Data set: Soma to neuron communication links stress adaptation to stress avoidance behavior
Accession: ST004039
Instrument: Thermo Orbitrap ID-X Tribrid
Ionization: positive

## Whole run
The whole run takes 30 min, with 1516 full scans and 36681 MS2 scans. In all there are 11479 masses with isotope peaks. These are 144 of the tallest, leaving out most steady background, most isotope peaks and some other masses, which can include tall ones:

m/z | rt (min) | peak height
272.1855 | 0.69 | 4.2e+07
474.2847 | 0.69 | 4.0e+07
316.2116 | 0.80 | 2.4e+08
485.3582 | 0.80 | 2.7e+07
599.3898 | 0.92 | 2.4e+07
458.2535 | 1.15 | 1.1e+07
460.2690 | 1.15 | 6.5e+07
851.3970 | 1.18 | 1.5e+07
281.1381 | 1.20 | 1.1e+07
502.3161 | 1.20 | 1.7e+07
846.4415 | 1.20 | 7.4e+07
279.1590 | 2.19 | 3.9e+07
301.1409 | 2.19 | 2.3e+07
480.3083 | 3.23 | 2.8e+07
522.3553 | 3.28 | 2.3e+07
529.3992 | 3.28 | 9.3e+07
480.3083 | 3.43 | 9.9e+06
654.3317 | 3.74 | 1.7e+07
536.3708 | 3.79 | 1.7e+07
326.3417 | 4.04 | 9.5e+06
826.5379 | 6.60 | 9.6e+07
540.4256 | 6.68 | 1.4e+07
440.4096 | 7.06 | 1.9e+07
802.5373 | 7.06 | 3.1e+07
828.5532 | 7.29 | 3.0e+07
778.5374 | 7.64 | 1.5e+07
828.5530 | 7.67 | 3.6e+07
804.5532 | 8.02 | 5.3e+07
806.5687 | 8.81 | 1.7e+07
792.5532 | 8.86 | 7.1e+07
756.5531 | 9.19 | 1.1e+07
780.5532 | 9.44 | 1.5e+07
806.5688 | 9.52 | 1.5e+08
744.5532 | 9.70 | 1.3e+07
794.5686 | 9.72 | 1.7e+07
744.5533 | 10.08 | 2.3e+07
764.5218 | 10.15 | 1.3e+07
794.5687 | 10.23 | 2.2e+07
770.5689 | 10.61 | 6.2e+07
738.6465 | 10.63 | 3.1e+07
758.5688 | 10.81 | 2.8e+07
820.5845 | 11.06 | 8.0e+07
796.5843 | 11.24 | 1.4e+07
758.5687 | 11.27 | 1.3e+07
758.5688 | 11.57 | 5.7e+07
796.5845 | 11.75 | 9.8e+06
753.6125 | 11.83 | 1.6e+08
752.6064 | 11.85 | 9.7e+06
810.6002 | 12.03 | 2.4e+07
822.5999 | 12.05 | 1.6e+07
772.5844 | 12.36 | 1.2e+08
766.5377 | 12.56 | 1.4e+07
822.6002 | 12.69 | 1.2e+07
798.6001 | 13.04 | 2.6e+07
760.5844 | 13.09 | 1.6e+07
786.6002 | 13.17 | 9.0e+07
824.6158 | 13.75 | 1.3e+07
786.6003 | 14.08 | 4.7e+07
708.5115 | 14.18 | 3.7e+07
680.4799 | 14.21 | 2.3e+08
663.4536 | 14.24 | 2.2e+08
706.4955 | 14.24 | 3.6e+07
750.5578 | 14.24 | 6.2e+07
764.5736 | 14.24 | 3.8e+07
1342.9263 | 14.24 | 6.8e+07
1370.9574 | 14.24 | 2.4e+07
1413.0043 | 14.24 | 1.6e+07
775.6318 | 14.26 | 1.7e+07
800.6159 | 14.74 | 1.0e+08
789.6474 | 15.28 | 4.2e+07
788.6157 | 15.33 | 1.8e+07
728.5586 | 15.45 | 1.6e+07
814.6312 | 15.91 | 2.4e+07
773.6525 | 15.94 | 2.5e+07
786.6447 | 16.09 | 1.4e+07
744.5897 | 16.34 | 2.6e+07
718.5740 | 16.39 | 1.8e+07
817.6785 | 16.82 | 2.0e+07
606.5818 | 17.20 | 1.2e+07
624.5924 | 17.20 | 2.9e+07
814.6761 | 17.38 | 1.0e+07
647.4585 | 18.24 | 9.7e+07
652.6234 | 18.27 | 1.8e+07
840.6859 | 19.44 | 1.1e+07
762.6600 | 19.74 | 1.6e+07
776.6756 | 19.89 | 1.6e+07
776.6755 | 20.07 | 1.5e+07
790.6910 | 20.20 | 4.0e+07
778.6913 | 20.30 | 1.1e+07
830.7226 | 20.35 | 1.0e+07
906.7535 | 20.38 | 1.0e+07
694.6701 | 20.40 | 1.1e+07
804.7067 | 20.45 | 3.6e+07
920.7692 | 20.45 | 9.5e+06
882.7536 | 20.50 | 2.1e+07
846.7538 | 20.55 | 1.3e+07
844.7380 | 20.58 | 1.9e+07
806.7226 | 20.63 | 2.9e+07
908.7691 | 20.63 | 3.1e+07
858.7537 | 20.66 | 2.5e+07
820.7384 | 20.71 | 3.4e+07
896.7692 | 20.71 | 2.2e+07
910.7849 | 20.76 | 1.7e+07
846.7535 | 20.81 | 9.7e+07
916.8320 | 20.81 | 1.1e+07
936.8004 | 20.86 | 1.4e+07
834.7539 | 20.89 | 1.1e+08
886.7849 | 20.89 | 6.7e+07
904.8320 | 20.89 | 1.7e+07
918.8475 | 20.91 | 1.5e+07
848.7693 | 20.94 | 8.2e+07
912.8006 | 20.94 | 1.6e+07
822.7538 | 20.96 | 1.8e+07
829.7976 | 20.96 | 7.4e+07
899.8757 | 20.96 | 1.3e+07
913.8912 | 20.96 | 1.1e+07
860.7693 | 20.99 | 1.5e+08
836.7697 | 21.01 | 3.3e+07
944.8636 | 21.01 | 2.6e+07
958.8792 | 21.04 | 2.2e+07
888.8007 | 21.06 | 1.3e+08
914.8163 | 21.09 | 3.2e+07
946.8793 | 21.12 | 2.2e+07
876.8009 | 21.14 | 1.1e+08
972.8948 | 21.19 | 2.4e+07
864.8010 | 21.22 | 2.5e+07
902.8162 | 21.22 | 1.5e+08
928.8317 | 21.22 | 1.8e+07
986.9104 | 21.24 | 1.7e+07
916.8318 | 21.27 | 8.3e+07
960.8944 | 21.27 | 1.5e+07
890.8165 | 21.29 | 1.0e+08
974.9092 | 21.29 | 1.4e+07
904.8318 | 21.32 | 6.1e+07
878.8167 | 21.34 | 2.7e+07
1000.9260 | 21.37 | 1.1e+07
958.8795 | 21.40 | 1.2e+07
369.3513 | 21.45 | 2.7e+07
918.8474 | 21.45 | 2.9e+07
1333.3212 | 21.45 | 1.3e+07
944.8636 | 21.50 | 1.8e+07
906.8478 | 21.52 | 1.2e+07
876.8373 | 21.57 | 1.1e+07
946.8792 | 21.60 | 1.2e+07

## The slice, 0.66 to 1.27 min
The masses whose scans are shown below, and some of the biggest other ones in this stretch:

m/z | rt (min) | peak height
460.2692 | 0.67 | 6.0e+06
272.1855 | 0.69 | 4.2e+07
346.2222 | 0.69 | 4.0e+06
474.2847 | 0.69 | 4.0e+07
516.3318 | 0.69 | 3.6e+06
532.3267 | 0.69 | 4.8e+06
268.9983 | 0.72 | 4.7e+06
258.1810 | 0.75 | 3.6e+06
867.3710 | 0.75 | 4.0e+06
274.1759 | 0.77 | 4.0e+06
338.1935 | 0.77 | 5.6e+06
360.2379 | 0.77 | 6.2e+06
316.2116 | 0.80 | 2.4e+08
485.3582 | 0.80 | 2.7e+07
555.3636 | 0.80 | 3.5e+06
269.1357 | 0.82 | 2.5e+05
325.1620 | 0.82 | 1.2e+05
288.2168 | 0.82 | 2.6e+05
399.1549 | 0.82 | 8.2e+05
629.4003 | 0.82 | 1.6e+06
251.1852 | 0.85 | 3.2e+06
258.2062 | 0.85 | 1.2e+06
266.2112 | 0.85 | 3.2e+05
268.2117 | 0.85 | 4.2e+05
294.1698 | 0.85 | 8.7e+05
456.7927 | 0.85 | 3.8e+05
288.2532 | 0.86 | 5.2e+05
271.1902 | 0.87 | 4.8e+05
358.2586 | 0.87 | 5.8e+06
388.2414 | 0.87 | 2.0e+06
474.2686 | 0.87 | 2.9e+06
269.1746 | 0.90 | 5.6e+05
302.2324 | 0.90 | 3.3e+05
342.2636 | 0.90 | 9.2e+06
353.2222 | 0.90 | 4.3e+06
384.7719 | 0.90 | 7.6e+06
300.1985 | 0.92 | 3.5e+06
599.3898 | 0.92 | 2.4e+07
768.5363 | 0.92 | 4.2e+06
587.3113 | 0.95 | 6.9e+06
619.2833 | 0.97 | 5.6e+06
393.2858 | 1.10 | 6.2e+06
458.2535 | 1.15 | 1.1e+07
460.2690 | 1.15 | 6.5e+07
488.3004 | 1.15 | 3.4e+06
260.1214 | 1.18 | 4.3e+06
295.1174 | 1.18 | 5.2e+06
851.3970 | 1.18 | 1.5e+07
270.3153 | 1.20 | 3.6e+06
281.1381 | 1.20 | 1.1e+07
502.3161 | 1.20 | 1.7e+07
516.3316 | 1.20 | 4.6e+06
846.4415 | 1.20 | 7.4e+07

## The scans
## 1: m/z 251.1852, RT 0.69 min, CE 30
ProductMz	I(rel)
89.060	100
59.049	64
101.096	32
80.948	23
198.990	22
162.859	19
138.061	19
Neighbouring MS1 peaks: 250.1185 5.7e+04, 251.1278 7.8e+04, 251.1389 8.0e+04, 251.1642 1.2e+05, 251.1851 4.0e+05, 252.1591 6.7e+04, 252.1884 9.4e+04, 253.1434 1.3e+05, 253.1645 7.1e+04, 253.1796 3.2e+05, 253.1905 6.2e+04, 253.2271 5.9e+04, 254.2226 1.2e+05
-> Ion C12H27O5+, likely [M+H]+ of C12H26O5; structure open. Confidence 0.94. Class: Organooxygen compounds.
Fragment ions: 59.049 C3H7O+; 89.060 C4H9O2+; 101.096 C6H13O+
Candidates for C12H26O5 [M+H]+, with the chance of each: Tetraethyleneglycol monobutyl ether, CCCCOCCOCCOCCOCCO 6%; 2-[2-[2-(1-propoxypropan-2-yloxy)ethoxy]ethoxy]ethanol, CCCOCC(C)OCCOCCOCCO 6%; CCCOCCCOCCOCCOCCO (in silico) 4%; something else 84%

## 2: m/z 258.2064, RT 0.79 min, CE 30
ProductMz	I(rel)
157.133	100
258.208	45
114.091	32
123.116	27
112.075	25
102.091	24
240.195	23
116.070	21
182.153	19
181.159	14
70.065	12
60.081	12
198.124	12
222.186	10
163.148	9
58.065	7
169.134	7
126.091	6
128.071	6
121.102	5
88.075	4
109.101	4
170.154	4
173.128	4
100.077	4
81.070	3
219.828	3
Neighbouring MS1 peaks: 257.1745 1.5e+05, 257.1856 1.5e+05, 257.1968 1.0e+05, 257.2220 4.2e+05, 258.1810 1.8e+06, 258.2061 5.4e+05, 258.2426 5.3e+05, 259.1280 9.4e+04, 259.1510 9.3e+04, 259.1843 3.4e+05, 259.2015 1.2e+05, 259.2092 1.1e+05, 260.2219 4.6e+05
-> The ion is C14H28NO3+. Confidence 0.91. The spectrum may be mixed.
Fragment ions: 58.065 C3H8N+; 60.081 C3H10N+; 70.065 C4H8N+; 88.075 C4H10NO+; 102.091 C5H12NO+; 109.101 C8H13+; 112.075 C6H10NO+; 114.091 C6H12NO+; 116.070 C5H10NO2+; 121.102 C9H13+; 123.116 C9H15+; 126.091 C7H12NO+; 128.071 C6H10NO2+; 163.148 C12H19+; 170.154 C10H20NO+ (loss of C4H8O2); 182.153 C11H20NO+ (loss of C3H8O2); 240.195 C14H26NO2+ (loss of H2O); 258.208 C14H28NO3+ (precursor)

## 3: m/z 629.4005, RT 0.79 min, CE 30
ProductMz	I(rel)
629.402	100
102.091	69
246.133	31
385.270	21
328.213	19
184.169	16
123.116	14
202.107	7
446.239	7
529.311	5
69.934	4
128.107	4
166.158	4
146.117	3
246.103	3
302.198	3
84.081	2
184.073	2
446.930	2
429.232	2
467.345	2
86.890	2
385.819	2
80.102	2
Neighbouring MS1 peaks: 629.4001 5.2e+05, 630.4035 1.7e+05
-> Best ion formula, uncertain: C32H57N2O10+. Confidence 0.60.
Fragment ions: 102.091 C5H12NO+; 123.116 C9H15+; 128.107 C7H14NO+; 146.117 C7H16NO2+; 166.158 C11H20N+; 184.169 C11H22NO+; 202.107 C9H16NO4+; 246.133 C11H20NO5+; 385.270 C20H37N2O5+; 446.239 C21H36NO9+; 529.311 C26H45N2O9+; 629.402 C32H57N2O10+ (precursor)
Candidates for C32H56N2O10 [M+H]+, with the chance of each: CC1(C)CC(OC(=O)CCC(=O)OCCOC(=O)CCC(=O)OC2CC(C)(C)N(CCO)C(C)(C)C2)CC(C)(C)N1CCO (in silico) 14%; something else 86%

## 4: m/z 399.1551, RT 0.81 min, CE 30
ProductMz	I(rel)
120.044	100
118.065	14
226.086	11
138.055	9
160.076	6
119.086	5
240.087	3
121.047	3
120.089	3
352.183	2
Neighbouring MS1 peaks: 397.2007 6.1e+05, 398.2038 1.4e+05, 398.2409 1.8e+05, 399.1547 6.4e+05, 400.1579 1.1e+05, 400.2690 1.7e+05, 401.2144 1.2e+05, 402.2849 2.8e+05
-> Tentatively Nc1ccccc1C(=O)OCC1OC(n2ccc3ccccc32)C(O)C(O)C1O (C21H22N2O6, [M+H]+). Confidence 0.66.
Fragment ions: 118.065 C8H8N+; 119.086 C9H11+; 120.044 C7H6NO+; 138.055 C7H8NO2+; 160.076 C10H10NO+; 226.086 C14H12NO2+
Candidates for C21H22N2O6 [M+H]+, with the chance of each: Nc1ccccc1C(=O)OCC1OC(n2ccc3ccccc32)C(O)C(O)C1O 66%; something else 34%

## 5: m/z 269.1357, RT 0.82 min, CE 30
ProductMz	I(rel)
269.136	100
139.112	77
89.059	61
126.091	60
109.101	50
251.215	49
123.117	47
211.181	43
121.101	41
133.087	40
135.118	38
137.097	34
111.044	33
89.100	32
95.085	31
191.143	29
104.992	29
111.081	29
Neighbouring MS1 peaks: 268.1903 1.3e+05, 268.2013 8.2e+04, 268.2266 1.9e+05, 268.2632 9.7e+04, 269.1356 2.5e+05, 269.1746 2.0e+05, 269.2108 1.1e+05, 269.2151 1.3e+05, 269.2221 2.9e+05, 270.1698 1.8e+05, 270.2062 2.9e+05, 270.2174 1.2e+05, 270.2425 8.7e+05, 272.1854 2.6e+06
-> Best ion formula, uncertain: C12H22NaO5+. The call may need more than this one scan. Confidence 0.63. The spectrum may be mixed.
Fragment ions: 89.059 C4H9O2+; 95.085 C7H11+; 109.101 C8H13+; 111.044 C6H7O2+; 111.081 C7H11O+; 121.101 C9H13+; 123.117 C9H15+; 133.087 C6H13O3+; 139.112 C9H15O+; 269.136 C12H22NaO5+ (precursor)

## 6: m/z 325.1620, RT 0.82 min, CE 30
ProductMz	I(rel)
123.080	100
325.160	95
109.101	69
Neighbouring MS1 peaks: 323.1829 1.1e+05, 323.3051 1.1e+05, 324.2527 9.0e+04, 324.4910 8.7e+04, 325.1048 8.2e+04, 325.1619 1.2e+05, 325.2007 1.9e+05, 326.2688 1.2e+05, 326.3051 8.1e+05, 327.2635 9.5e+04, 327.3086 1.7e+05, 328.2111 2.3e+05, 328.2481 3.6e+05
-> The ion is C15H26NaO6+. Another ion of the same compound would help confirm this. Confidence 0.90.
Fragment ions: 109.101 C8H13+; 123.080 C8H11O+; 325.160 C15H26NaO6+ (precursor)

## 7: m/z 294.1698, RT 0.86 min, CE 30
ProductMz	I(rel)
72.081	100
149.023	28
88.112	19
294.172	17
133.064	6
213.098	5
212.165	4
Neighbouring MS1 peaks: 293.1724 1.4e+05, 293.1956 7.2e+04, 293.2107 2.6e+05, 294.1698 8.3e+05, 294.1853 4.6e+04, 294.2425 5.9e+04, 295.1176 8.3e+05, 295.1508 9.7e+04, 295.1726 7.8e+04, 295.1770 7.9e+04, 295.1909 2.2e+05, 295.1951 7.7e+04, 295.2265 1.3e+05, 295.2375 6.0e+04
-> The ion is C16H24NO4+. Another ion of the same compound would help confirm this. Confidence 0.94.
Fragment ions: 133.064 C9H9O+; 149.023 C8H5O3+; 212.165 C12H22NO2+ (loss of C4H2O2); 294.172 C16H24NO4+ (precursor)

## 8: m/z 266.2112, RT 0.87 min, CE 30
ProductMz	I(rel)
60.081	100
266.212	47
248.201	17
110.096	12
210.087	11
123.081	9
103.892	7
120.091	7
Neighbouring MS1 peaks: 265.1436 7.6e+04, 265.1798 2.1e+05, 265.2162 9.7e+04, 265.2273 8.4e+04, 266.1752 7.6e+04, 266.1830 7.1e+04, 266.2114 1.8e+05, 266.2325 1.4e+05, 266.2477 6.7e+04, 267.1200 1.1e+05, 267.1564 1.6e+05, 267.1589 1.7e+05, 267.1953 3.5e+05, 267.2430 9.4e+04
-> The ion is C16H28NO2+. Confidence 0.96.
Fragment ions: 60.081 C3H10N+; 110.096 C7H12N+; 123.081 C8H11O+; 248.201 C16H26NO+ (loss of H2O); 266.212 C16H28NO2+ (precursor)

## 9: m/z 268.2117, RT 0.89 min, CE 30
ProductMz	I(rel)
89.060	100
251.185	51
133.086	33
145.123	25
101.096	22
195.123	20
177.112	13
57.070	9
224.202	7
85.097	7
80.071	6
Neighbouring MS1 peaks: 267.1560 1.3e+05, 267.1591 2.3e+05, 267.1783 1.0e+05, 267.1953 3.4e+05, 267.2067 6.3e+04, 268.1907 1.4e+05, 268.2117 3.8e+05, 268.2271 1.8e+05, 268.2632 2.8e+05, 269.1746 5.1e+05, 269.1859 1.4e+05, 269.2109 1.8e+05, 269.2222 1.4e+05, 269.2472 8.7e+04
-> Elutes with scan 1, and the two masses fit one molecule, C12H26O5, as [M+H]+ there and [M+NH4]+ here. Best structure, with high confidence: Tetraethyleneglycol monobutyl ether, CCCCOCCOCCOCCOCCO (C12H26O5, [M+NH4]+). Confidence 0.91. Class: Organooxygen compounds.
Fragment ions: 57.070 C4H9+ (*CCCC); 89.060 C4H9O2+ (*CCOCCO); 101.096 C6H13O+ (*CCOCCCC); 133.086 C6H13O3+ (*CCOCCOCCO); 145.123 C8H17O2+ (*CCOCCOCCCC); 195.123 C8H19O5+ (*OCCOCCOCCOCCO); 251.185 C12H27O5+ (loss of NH3)
Candidates for C12H26O5 [M+NH4]+, with the chance of each: Tetraethyleneglycol monobutyl ether, CCCCOCCOCCOCCOCCO 91%; something else 9%

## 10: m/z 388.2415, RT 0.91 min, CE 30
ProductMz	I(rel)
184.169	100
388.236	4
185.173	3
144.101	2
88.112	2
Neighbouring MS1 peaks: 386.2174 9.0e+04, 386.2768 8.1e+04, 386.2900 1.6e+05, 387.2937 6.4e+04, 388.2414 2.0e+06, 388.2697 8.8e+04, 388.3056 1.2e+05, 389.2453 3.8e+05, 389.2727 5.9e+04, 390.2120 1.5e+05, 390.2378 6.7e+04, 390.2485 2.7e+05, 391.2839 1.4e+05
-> Formula only (level 4): C22H33N3OS, [M+H]+.
Fragment ions: 184.169 C11H22NO+; 388.236 C22H34N3OS+ (precursor)

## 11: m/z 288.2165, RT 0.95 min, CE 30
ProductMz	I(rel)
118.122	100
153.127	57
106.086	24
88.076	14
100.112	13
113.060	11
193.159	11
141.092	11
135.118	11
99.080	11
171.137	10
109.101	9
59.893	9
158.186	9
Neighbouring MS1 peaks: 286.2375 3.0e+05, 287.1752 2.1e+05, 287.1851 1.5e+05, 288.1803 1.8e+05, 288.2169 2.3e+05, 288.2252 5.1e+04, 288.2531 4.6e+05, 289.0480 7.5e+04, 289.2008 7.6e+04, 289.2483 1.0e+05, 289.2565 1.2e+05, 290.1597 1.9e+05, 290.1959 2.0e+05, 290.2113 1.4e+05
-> The ion is C15H30NO4+. Confidence 0.99.
Fragment ions: 99.080 C6H11O+; 109.101 C8H13+; 113.060 C6H9O2+; 153.127 C10H17O+; 171.137 C10H19O2+; 193.159 C13H21O+

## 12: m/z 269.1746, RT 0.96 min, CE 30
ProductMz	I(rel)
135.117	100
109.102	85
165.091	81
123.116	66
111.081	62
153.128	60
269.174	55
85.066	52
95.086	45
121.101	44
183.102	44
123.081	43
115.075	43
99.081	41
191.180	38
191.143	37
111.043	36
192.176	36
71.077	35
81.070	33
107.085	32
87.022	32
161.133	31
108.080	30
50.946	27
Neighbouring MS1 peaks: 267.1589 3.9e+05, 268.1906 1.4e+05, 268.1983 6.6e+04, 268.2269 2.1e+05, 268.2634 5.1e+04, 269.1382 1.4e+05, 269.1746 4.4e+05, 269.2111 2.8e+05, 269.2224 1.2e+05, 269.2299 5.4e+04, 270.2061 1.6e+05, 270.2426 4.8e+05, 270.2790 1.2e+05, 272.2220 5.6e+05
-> The ion is C15H25O4+. Confidence 0.96.
Fragment ions: 81.070 C6H9+; 95.086 C7H11+; 99.081 C6H11O+; 107.085 C8H11+; 109.102 C8H13+; 111.043 C6H7O2+; 111.081 C7H11O+; 115.075 C6H11O2+; 121.101 C9H13+; 123.081 C8H11O+; 123.116 C9H15+; 135.117 C10H15+; 165.091 C10H13O2+; 183.102 C10H15O3+ (loss of C5H10O); 191.143 C13H19O+ (loss of C2H6O3); 269.174 C15H25O4+ (precursor)

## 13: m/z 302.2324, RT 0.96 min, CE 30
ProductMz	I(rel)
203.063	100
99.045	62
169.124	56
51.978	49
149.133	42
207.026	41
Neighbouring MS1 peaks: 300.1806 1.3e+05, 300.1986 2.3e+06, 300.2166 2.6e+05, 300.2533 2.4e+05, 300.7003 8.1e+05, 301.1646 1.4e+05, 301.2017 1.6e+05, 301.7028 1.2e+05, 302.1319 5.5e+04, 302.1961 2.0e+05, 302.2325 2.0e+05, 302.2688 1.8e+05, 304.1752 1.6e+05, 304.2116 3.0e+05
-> Best ion formula, uncertain: C16H32NO4+. This scan alone may not settle the call. Some main peaks are unassigned, so the spectrum may be mixed. The spectrum may be mixed.

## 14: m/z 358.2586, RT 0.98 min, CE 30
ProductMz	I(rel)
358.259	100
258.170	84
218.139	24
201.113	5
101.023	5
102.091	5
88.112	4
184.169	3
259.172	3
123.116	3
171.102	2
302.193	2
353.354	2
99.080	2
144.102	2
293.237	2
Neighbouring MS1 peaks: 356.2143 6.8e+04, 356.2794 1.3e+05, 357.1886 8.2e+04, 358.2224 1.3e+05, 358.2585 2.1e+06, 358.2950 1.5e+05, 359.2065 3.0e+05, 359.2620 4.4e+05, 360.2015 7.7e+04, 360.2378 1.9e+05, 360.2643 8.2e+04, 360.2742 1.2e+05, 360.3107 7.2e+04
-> The ion is C19H36NO5+. Confidence 0.98. Class: Fatty Acyls.
Fragment ions: 88.112 C5H14N+; 101.023 C4H5O3+; 102.091 C5H12NO+; 201.113 C10H17O4+; 218.139 C10H20NO4+; 258.170 C13H24NO4+; 358.259 C19H36NO5+ (precursor)

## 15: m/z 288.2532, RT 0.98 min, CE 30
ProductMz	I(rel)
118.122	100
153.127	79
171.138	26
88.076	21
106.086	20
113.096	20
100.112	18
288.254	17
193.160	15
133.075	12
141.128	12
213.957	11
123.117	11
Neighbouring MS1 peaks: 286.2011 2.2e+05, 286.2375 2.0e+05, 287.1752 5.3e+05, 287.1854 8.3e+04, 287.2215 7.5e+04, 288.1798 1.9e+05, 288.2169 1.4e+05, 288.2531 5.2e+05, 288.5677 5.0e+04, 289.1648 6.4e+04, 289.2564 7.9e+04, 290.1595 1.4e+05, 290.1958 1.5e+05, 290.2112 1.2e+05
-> Best ion formula, uncertain: C16H34NO3+. Confidence 0.71.
Fragment ions: 88.076 C4H10NO+; 100.112 C6H14N+; 106.086 C4H12NO2+; 113.096 C7H13O+; 118.122 C6H16NO+; 123.117 C9H15+; 141.128 C9H17O+; 153.127 C10H17O+; 171.138 C10H19O2+; 288.254 C16H34NO3+ (precursor)

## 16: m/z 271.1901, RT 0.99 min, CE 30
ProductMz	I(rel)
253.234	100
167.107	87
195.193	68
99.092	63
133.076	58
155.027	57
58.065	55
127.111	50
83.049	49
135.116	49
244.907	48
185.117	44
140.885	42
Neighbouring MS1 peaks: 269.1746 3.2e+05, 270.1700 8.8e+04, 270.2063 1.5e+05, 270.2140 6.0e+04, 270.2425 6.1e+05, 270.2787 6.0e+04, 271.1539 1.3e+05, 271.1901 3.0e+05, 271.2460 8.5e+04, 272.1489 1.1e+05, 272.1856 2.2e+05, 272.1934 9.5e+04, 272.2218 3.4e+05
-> The ion is C15H27O4+. This scan alone may not settle the call.

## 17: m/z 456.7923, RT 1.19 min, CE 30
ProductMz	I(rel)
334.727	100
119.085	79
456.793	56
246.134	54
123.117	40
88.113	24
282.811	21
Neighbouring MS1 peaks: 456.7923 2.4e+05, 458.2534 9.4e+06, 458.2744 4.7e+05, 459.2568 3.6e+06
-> Low-mass fragments fit 123.117 C9H15+, 119.085 C9H11+. Formula: undetermined. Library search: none.

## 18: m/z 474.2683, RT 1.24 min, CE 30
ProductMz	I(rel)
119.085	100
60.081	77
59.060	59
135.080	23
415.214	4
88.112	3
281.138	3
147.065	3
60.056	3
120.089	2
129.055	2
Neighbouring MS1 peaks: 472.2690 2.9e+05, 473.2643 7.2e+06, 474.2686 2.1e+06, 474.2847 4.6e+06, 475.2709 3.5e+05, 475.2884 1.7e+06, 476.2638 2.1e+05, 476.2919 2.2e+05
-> Low-mass fragments fit 135.080 C9H11O+, 119.085 C9H11+, 60.081 C3H10N+, 59.060 C2H7N2+. Candidate ion formulas, none certain: C22H37N5NaO5+ 0.17. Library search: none. The spectrum may be mixed.

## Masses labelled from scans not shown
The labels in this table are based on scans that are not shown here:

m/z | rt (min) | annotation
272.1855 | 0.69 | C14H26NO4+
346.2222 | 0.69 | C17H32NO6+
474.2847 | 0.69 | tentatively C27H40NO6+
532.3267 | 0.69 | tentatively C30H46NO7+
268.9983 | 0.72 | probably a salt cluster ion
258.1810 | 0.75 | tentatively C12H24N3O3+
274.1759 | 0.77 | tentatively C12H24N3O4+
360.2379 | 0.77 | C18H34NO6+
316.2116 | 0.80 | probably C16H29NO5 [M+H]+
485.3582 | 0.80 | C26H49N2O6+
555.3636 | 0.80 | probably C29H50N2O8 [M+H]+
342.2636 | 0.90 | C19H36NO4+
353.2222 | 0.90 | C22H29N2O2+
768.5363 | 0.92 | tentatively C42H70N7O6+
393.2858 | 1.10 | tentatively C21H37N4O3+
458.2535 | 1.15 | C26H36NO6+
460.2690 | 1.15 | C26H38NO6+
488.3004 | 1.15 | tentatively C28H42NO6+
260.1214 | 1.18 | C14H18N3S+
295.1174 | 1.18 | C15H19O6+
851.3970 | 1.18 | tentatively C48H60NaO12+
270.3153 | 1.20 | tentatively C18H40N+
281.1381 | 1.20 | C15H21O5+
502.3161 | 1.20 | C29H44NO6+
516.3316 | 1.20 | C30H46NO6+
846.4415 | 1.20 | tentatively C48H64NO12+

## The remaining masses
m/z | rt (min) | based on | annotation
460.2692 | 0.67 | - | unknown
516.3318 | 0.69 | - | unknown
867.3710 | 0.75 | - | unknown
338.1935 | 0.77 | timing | probably [M+Na]+ of the molecule that gives 316.2116 (C16H29NO5)
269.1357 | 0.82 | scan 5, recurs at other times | tentatively C12H22NaO5+ (the spectrum may be mixed) (perhaps background, or a peak's tail)
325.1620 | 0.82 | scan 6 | probably C15H26NaO6+
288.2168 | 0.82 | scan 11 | C15H30NO4+
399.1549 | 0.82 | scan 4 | tentatively Nc1ccccc1C(=O)OCC1OC(n2ccc3ccccc32)C(O)C(O)C1O, C21H22N2O6 [M+H]+
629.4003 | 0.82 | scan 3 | tentatively C32H57N2O10+
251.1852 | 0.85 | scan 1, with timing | probably [M+H]+ of the molecule that gives 268.2117 (Tetraethyleneglycol monobutyl ether), usually a lab contaminant
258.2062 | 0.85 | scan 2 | C14H28NO3+ (the spectrum may be mixed)
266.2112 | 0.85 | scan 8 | C16H28NO2+
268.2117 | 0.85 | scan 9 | Tetraethyleneglycol monobutyl ether, C12H26O5 [M+NH4]+, usually a lab contaminant
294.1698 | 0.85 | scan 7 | probably C16H24NO4+
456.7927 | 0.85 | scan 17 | unknown
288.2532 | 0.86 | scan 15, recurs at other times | tentatively C16H34NO3+ (perhaps background, or a peak's tail)
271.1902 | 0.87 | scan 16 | probably C15H27O4+
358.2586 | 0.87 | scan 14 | C19H36NO5+
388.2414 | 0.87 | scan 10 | probably C22H33N3OS [M+H]+
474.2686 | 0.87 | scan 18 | unknown
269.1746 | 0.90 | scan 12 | C15H25O4+
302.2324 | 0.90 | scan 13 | tentatively C16H32NO4+ (the spectrum may be mixed)
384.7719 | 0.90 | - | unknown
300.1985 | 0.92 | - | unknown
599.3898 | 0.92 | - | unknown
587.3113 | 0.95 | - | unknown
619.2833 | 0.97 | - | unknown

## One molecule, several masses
- At 0.80 min, 2 masses probably come from one molecule, C16H29NO5: 316.2116 [M+H]+ and 338.1935 [M+Na]+.
- At 0.85 min, 2 masses probably come from one molecule, Tetraethyleneglycol monobutyl ether (C12H26O5), usually a lab contaminant: 268.2117 [M+NH4]+ and 251.1852 [M+H]+.